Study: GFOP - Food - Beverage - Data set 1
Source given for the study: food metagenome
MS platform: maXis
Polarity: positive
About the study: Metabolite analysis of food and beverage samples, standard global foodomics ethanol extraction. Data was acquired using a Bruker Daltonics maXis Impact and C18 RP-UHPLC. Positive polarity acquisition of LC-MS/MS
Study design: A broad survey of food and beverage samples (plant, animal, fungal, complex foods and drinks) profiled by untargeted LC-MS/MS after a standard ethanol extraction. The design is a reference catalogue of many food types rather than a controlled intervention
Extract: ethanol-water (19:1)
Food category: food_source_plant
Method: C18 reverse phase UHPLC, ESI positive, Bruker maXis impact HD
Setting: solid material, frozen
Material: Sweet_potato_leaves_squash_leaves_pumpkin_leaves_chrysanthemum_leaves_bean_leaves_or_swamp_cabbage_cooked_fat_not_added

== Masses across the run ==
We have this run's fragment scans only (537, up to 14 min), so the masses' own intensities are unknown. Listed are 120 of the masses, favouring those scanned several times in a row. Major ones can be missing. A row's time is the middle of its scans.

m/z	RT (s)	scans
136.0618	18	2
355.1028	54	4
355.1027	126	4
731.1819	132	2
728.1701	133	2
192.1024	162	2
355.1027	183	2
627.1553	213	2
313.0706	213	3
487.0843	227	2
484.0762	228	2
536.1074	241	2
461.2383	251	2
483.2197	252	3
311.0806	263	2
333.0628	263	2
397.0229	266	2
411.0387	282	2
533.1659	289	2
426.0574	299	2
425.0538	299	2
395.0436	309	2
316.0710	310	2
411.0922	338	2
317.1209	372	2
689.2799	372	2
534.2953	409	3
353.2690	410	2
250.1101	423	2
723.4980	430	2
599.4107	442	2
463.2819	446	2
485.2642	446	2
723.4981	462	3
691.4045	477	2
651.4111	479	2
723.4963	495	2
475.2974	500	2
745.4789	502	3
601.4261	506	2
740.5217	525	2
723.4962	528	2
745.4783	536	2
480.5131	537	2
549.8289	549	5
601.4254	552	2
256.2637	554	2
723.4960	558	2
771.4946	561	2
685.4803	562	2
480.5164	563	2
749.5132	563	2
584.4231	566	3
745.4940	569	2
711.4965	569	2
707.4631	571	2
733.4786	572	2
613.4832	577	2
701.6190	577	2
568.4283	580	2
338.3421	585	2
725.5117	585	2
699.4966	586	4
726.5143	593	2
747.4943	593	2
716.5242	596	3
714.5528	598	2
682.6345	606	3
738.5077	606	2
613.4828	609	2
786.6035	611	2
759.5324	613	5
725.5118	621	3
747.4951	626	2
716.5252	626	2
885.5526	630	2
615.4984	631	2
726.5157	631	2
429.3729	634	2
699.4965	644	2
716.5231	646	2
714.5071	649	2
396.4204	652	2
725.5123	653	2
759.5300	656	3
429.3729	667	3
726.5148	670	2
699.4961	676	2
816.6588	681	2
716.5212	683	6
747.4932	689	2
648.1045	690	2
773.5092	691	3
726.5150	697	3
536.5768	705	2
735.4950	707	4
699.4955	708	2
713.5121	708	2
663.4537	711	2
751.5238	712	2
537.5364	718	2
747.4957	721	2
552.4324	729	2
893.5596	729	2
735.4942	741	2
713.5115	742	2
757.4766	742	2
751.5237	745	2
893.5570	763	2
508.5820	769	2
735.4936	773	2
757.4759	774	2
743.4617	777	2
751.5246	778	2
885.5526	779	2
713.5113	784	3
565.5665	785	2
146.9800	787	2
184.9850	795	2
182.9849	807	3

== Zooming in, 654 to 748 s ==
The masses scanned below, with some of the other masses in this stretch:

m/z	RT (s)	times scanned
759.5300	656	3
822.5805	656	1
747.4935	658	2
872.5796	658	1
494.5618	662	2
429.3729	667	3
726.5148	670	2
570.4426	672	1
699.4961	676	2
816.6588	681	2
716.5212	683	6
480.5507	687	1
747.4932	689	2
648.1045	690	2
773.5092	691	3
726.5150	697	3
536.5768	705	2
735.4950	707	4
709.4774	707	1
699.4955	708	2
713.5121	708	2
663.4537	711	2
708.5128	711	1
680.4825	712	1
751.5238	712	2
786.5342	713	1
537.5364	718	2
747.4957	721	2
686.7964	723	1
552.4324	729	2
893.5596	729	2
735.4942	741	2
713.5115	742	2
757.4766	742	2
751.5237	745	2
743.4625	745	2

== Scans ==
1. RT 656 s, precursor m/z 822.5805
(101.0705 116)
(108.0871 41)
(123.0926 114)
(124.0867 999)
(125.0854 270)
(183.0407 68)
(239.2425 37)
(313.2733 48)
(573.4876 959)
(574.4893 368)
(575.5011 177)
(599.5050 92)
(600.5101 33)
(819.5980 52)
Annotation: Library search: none. No confident formula. Small ions: 124.0867 C6H10N3+, 101.0705 C4H9N2O+.

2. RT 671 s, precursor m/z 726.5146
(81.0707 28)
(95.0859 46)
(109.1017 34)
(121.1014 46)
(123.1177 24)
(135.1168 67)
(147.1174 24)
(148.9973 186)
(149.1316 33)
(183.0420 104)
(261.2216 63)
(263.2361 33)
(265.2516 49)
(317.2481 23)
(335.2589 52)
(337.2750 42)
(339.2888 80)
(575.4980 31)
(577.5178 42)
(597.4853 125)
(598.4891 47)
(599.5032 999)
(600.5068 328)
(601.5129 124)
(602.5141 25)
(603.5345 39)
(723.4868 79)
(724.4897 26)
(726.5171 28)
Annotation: Tentative composition C41H74O8P+. The selected precursor is its M+1 isotope peak. (p = 0.69)

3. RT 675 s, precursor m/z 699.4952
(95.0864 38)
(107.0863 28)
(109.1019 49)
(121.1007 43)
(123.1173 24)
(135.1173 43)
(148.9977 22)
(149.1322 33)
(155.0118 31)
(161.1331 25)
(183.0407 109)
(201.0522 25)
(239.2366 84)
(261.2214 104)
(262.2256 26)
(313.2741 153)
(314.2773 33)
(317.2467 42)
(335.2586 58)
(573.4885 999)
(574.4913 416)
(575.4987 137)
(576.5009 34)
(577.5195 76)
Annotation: [M+H]+ of C39H71O8P; a weak lead is CCC=CCC=CCC=CCCCCCCCC(=O)OC(COC(=O)CCCCCCCCCCCCCCC)COP(=O)(O)OCC or something close to it. (p = 0.68). Likely class: Glycerophospholipids.
Peaks: 109.1019 = C8H13+; 121.1007 = C9H13+; 135.1173 = C10H15+; 183.0407 = C5H12O5P+; 239.2366 = C16H31O+; 261.2214 = C18H29O+; 313.2741 = C19H37O3+; 317.2467 = C21H33O2+; 335.2586 = C21H35O3+; 573.4885 = C37H65O4+; 577.5195 = C37H69O4+

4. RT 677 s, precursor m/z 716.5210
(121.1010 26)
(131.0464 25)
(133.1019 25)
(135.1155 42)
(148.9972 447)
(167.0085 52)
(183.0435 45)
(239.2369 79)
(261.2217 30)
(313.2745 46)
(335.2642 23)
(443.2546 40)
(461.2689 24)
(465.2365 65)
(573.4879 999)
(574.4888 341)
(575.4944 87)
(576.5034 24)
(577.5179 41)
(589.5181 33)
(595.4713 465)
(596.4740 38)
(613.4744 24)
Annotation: [M+NH4]+ of C39H71O8P; a weak lead is CCC=CCC=CCC=CCCCCCCCC(=O)OC(COC(=O)CCCCCCCCCCCCCCC)COP(=O)(O)OCC or something close to it. (p = 0.67).
Peaks: 183.0435 = C12H7O2+; 239.2369 = C16H31O+; 313.2745 = C19H37O3+; 573.4879 = C37H65O4+; 577.5179 = C37H69O4+; 595.4713 = C32H68O7P+

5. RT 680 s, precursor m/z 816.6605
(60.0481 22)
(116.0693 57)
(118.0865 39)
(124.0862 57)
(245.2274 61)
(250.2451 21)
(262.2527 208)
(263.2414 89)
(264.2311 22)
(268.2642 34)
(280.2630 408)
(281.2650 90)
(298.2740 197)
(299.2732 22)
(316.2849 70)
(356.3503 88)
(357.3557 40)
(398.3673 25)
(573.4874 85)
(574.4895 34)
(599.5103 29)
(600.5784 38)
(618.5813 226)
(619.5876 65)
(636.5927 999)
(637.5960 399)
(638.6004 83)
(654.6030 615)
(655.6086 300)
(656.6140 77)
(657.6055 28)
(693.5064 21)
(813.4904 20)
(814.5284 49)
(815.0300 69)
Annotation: Tentatively the lipid HexCer 40:1;O4 (C46H89NO10, [M+H]+). (p = 0.67).
Peaks: 262.2527 = C18H32N+; 280.2630 = C18H34NO+; 298.2740 = C18H36NO2+; 316.2849 = C18H38NO3+; 618.5813 = C40H76NO3+; 636.5927 = C40H78NO4+; 654.6030 = C40H80NO5+

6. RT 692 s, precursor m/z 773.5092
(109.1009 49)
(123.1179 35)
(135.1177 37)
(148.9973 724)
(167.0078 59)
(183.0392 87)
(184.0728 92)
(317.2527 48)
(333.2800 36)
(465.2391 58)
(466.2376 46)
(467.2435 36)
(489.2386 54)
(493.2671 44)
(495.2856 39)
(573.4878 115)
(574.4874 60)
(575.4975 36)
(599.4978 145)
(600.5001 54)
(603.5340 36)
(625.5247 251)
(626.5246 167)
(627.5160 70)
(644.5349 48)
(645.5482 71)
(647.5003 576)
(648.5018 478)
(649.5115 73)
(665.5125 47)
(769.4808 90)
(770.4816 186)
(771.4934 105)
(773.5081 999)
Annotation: Tentative composition C45H74O8P+. This ion alone may not settle the call.

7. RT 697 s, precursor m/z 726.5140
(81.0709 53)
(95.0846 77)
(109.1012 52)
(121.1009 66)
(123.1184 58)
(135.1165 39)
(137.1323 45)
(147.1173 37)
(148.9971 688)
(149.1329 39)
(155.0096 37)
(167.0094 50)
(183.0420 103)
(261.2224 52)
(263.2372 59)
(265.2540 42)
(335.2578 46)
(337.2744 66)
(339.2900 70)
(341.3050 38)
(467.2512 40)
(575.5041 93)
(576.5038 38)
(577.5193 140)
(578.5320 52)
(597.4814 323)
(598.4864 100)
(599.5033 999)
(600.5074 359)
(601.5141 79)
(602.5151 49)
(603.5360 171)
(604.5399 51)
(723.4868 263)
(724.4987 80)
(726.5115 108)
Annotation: Tentative composition C41H74O8P+. The selected precursor is its M+1 isotope peak. (p = 0.59)

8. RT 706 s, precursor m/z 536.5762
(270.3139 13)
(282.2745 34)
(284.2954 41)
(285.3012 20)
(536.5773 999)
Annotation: Ion formula C36H74NO+; adduct and structure open. A better scan would help confirm this.

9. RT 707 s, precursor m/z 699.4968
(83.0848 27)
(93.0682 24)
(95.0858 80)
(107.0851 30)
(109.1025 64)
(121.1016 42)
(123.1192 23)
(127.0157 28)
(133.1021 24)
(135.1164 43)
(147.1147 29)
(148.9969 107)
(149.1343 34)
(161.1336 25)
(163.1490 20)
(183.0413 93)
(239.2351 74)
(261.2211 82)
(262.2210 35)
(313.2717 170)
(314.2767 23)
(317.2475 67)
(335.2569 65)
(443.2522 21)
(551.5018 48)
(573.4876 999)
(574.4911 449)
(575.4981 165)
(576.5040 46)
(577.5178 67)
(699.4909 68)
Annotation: [M+H]+ of C39H71O8P; a weak lead is CCC=CCC=CCC=CCCCCCCCC(=O)OC(COC(=O)CCCCCCCCCCCCCCC)COP(=O)(O)OCC or something close to it. (p = 0.67). Likely class: Glycerophospholipids.
Peaks: 95.0858 = C7H11+; 121.1016 = C9H13+; 135.1164 = C10H15+; 183.0413 = C5H12O5P+; 261.2211 = C18H29O+; 317.2475 = C21H33O2+; 335.2569 = C21H35O3+; 551.5018 = C35H67O4+; 573.4876 = C37H65O4+; 577.5178 = C37H69O4+; 699.4909 = C39H72O8P+ (precursor)

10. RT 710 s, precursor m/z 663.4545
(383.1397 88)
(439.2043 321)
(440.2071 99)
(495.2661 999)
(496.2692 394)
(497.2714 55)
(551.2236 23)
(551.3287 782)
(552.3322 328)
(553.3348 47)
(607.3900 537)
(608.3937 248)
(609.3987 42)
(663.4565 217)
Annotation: Tris(2,4-di-tert-butylphenyl)phosphate, C42H63O4P, [M+H]+, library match (level 2). SMILES CC(C)(C)c1ccc(OP(=O)(Oc2ccc(C(C)(C)C)cc2C(C)(C)C)Oc2ccc(C(C)(C)C)cc2C(C)(C)C)c(C(C)(C)C)c1.
Peaks: 383.1397 = C22H24O4P+; 439.2043 = C26H32O4P+; 495.2661 = C30H40O4P+; 551.3287 = C34H48O4P+; 607.3900 = C38H56O4P+ loss of C4H8; 663.4565 = C42H64O4P+ (precursor)

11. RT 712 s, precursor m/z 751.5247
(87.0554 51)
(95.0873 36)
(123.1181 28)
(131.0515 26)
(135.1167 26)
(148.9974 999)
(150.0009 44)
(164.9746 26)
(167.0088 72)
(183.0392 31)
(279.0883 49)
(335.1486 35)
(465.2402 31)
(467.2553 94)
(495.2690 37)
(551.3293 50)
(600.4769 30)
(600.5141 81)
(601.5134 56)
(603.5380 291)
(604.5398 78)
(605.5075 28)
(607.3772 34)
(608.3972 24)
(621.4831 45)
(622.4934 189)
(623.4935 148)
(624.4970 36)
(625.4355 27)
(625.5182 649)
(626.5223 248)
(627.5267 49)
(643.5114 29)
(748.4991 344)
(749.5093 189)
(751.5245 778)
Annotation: Likely formula C41H77O8P ([M+Na]+, ion C41H77NaO8P+). (p = 0.96).
Peaks: 148.9974 = C2H7NaO4P+; 167.0088 = C2H9NaO5P+; 751.5245 = C41H77NaO8P+ (precursor)

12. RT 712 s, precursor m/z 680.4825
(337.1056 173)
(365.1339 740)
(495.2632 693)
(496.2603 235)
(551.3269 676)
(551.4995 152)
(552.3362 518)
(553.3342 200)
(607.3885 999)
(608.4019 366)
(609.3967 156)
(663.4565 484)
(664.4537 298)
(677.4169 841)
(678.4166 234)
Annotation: Appears at about the same time as scan 10, and together they fit one molecule, C42H63O4P, as [M+H]+ there and [M+NH4]+ here. So this ion is probably C42H67NO4P+.

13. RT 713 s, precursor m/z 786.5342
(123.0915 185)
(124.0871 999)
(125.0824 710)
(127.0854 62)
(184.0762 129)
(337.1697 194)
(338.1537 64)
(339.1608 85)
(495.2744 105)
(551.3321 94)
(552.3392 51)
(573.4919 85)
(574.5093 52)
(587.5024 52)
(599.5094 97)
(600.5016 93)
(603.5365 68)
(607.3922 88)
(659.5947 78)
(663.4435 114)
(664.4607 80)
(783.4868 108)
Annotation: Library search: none. No confident formula. Small ions: 125.0824 C5H9N4+, 124.0871 C6H10N3+, 123.0915 C7H11N2+.

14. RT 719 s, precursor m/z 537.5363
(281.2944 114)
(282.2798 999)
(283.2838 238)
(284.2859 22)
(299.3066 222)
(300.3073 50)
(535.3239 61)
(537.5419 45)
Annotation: [M+H]+ of C34H68N2O2; a weak lead is N-[2-(hexadecanoylamino)ethyl]hexadecanamide, CCCCCCCCCCCCCCCC(=O)NCCNC(=O)CCCCCCCCCCCCCCC or something close to it. (p = 0.68).
Peaks: 281.2944 = C18H37N2+; 282.2798 = C18H36NO+; 299.3066 = C18H39N2O+

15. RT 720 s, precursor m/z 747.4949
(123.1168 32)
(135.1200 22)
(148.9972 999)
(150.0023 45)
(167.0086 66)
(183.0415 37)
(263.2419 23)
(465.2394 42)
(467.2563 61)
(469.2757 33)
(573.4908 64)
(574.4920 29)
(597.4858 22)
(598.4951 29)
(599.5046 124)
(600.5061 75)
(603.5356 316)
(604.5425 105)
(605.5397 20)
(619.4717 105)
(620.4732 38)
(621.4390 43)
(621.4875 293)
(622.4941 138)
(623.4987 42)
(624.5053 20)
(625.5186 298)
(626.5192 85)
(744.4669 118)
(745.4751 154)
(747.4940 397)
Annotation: Likely formula C41H73O8P ([M+Na]+, ion C41H73NaO8P+). (p = 0.94).
Peaks: 148.9972 = C2H7NaO4P+; 167.0086 = C2H9NaO5P+; 467.2563 = C25H40O6P+; 599.5046 = C39H67O4+; 603.5356 = C39H71O4+; 604.5425 = C39H72O4+•; 625.5186 = C39H70NaO4+; 747.4940 = C41H73NaO8P+ (precursor)

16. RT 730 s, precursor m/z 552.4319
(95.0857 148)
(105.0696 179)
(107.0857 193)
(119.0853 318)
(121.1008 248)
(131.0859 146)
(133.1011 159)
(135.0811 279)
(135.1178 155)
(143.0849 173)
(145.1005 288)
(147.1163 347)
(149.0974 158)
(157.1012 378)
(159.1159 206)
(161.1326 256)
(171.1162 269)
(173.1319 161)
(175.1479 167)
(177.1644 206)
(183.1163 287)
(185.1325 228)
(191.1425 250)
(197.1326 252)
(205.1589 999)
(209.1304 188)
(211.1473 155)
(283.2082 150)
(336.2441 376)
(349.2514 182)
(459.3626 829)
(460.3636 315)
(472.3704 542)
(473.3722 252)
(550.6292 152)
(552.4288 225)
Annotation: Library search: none. No confident formula. Small ions: 173.1319 C13H17+, 171.1162 C13H15+, 161.1326 C12H17+, 157.1012 C12H13+, 147.1163 C11H15+, 133.1011 C10H13+, 131.0859 C10H11+, 121.1008 C9H13+, 119.0853 C9H11+, 107.0857 C8H11+, 105.0696 C8H9+, 95.0857 C7H11+.

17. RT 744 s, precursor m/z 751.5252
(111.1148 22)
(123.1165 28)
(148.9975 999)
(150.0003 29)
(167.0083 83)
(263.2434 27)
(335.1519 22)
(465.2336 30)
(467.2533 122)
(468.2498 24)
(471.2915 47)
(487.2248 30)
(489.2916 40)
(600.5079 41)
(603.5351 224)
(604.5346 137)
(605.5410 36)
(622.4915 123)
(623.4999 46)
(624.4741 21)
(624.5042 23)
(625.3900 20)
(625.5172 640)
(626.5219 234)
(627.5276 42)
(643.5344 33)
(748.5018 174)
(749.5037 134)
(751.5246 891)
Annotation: Likely formula C41H77O8P ([M+Na]+, ion C41H77NaO8P+). (p = 0.97).
Peaks: 148.9975 = C2H7NaO4P+; 167.0083 = C2H9NaO5P+; 467.2533 = C23H41NaO6P+; 603.5351 = C39H71O4+; 751.5246 = C41H77NaO8P+ (precursor)

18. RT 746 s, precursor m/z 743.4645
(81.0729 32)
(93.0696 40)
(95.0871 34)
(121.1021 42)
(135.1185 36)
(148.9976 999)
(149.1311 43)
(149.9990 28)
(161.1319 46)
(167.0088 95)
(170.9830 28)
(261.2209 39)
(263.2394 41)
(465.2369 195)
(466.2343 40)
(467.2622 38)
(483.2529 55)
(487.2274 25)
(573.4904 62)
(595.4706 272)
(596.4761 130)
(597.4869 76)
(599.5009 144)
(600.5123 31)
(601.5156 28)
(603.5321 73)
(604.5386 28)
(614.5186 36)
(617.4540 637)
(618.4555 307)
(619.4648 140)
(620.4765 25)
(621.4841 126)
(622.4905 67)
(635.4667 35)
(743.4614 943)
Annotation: [M+Na]+ of C41H69O8P; a weak lead is CCC=CCC=CCC=CCCCCCCCC(=O)OCC(COP(=O)(O)OCC)OC(=O)CCCCCCCC=CCC=CCC=CCC or something close to it. (p = 0.51).
Peaks: 93.0696 = C7H9+; 121.1021 = C9H13+; 148.9976 = C2H7NaO4P+; 161.1319 = C12H17+; 167.0088 = C2H9NaO5P+; 465.2369 = C23H39NaO6P+; 621.4841 = C39H66NaO4+

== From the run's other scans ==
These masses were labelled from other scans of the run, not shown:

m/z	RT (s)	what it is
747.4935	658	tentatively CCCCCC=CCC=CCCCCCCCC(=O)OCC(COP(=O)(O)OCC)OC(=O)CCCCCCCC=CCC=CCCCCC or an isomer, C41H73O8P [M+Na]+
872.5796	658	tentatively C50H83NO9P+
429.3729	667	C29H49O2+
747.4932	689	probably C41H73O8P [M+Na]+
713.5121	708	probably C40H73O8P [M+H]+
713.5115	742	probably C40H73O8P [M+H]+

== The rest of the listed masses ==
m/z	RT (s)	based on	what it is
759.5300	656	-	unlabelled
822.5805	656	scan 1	unlabelled
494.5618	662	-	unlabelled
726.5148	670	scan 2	perhaps an isotope peak of C41H74O8P+
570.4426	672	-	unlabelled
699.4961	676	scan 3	tentatively CCC=CCC=CCC=CCCCCCCCC(=O)OC(COC(=O)CCCCCCCCCCCCCCC)COP(=O)(O)OCC or an isomer, C39H71O8P [M+H]+
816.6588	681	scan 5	tentatively HexCer 40:1;O4, C46H89NO10 [M+H]+
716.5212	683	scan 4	tentatively CCC=CCC=CCC=CCCCCCCCC(=O)OC(COC(=O)CCCCCCCCCCCCCCC)COP(=O)(O)OCC or an isomer, C39H71O8P [M+NH4]+
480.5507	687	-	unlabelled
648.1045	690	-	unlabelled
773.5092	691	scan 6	tentatively C45H74O8P+
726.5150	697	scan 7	perhaps an isotope peak of C41H74O8P+
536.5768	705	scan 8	probably C36H74NO+
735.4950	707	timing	probably [M+Na]+ of the molecule that gives 713.5121 (C40H73O8P)
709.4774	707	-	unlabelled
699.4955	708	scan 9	tentatively CCC=CCC=CCC=CCCCCCCCC(=O)OC(COC(=O)CCCCCCCCCCCCCCC)COP(=O)(O)OCC or an isomer, C39H71O8P [M+H]+
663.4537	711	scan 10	putatively Tris(2,4-di-tert-butylphenyl)phosphate, C42H63O4P [M+H]+, usually a lab contaminant
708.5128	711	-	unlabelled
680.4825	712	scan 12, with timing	probably [M+NH4]+ of the molecule that gives 663.4537 (putatively Tris(2,4-di-tert-butylphenyl)phosphate), usually a lab contaminant
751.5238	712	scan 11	probably C41H77O8P [M+Na]+
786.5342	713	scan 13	unlabelled
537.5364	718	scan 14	tentatively N-[2-(hexadecanoylamino)ethyl]hexadecanamide or an isomer, C34H68N2O2 [M+H]+, usually a lab contaminant
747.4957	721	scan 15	probably C41H73O8P [M+Na]+
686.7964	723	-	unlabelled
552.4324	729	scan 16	unlabelled
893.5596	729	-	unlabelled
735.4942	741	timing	probably [M+Na]+ of the molecule that gives 713.5115 (C40H73O8P)
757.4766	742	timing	probably [M+2Na-H]+ of the molecule that gives 713.5115 (C40H73O8P)
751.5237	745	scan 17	probably C41H77O8P [M+Na]+
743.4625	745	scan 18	tentatively CCC=CCC=CCC=CCCCCCCCC(=O)OCC(COP(=O)(O)OCC)OC(=O)CCCCCCCC=CCC=CCC=CCC or an isomer, C41H69O8P [M+Na]+

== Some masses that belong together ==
- At 708 s, 2 masses probably come from one molecule, C40H73O8P: 713.5121 [M+H]+ and 735.4950 [M+Na]+.
- At 711 s, 2 masses probably come from one molecule, putatively Tris(2,4-di-tert-butylphenyl)phosphate (C42H63O4P), usually a lab contaminant: 663.4537 [M+H]+ and 680.4825 [M+NH4]+.
- At 742 s, 3 masses probably come from one molecule, C40H73O8P: 713.5115 [M+H]+, 735.4942 [M+Na]+ and 757.4766 [M+2Na-H]+.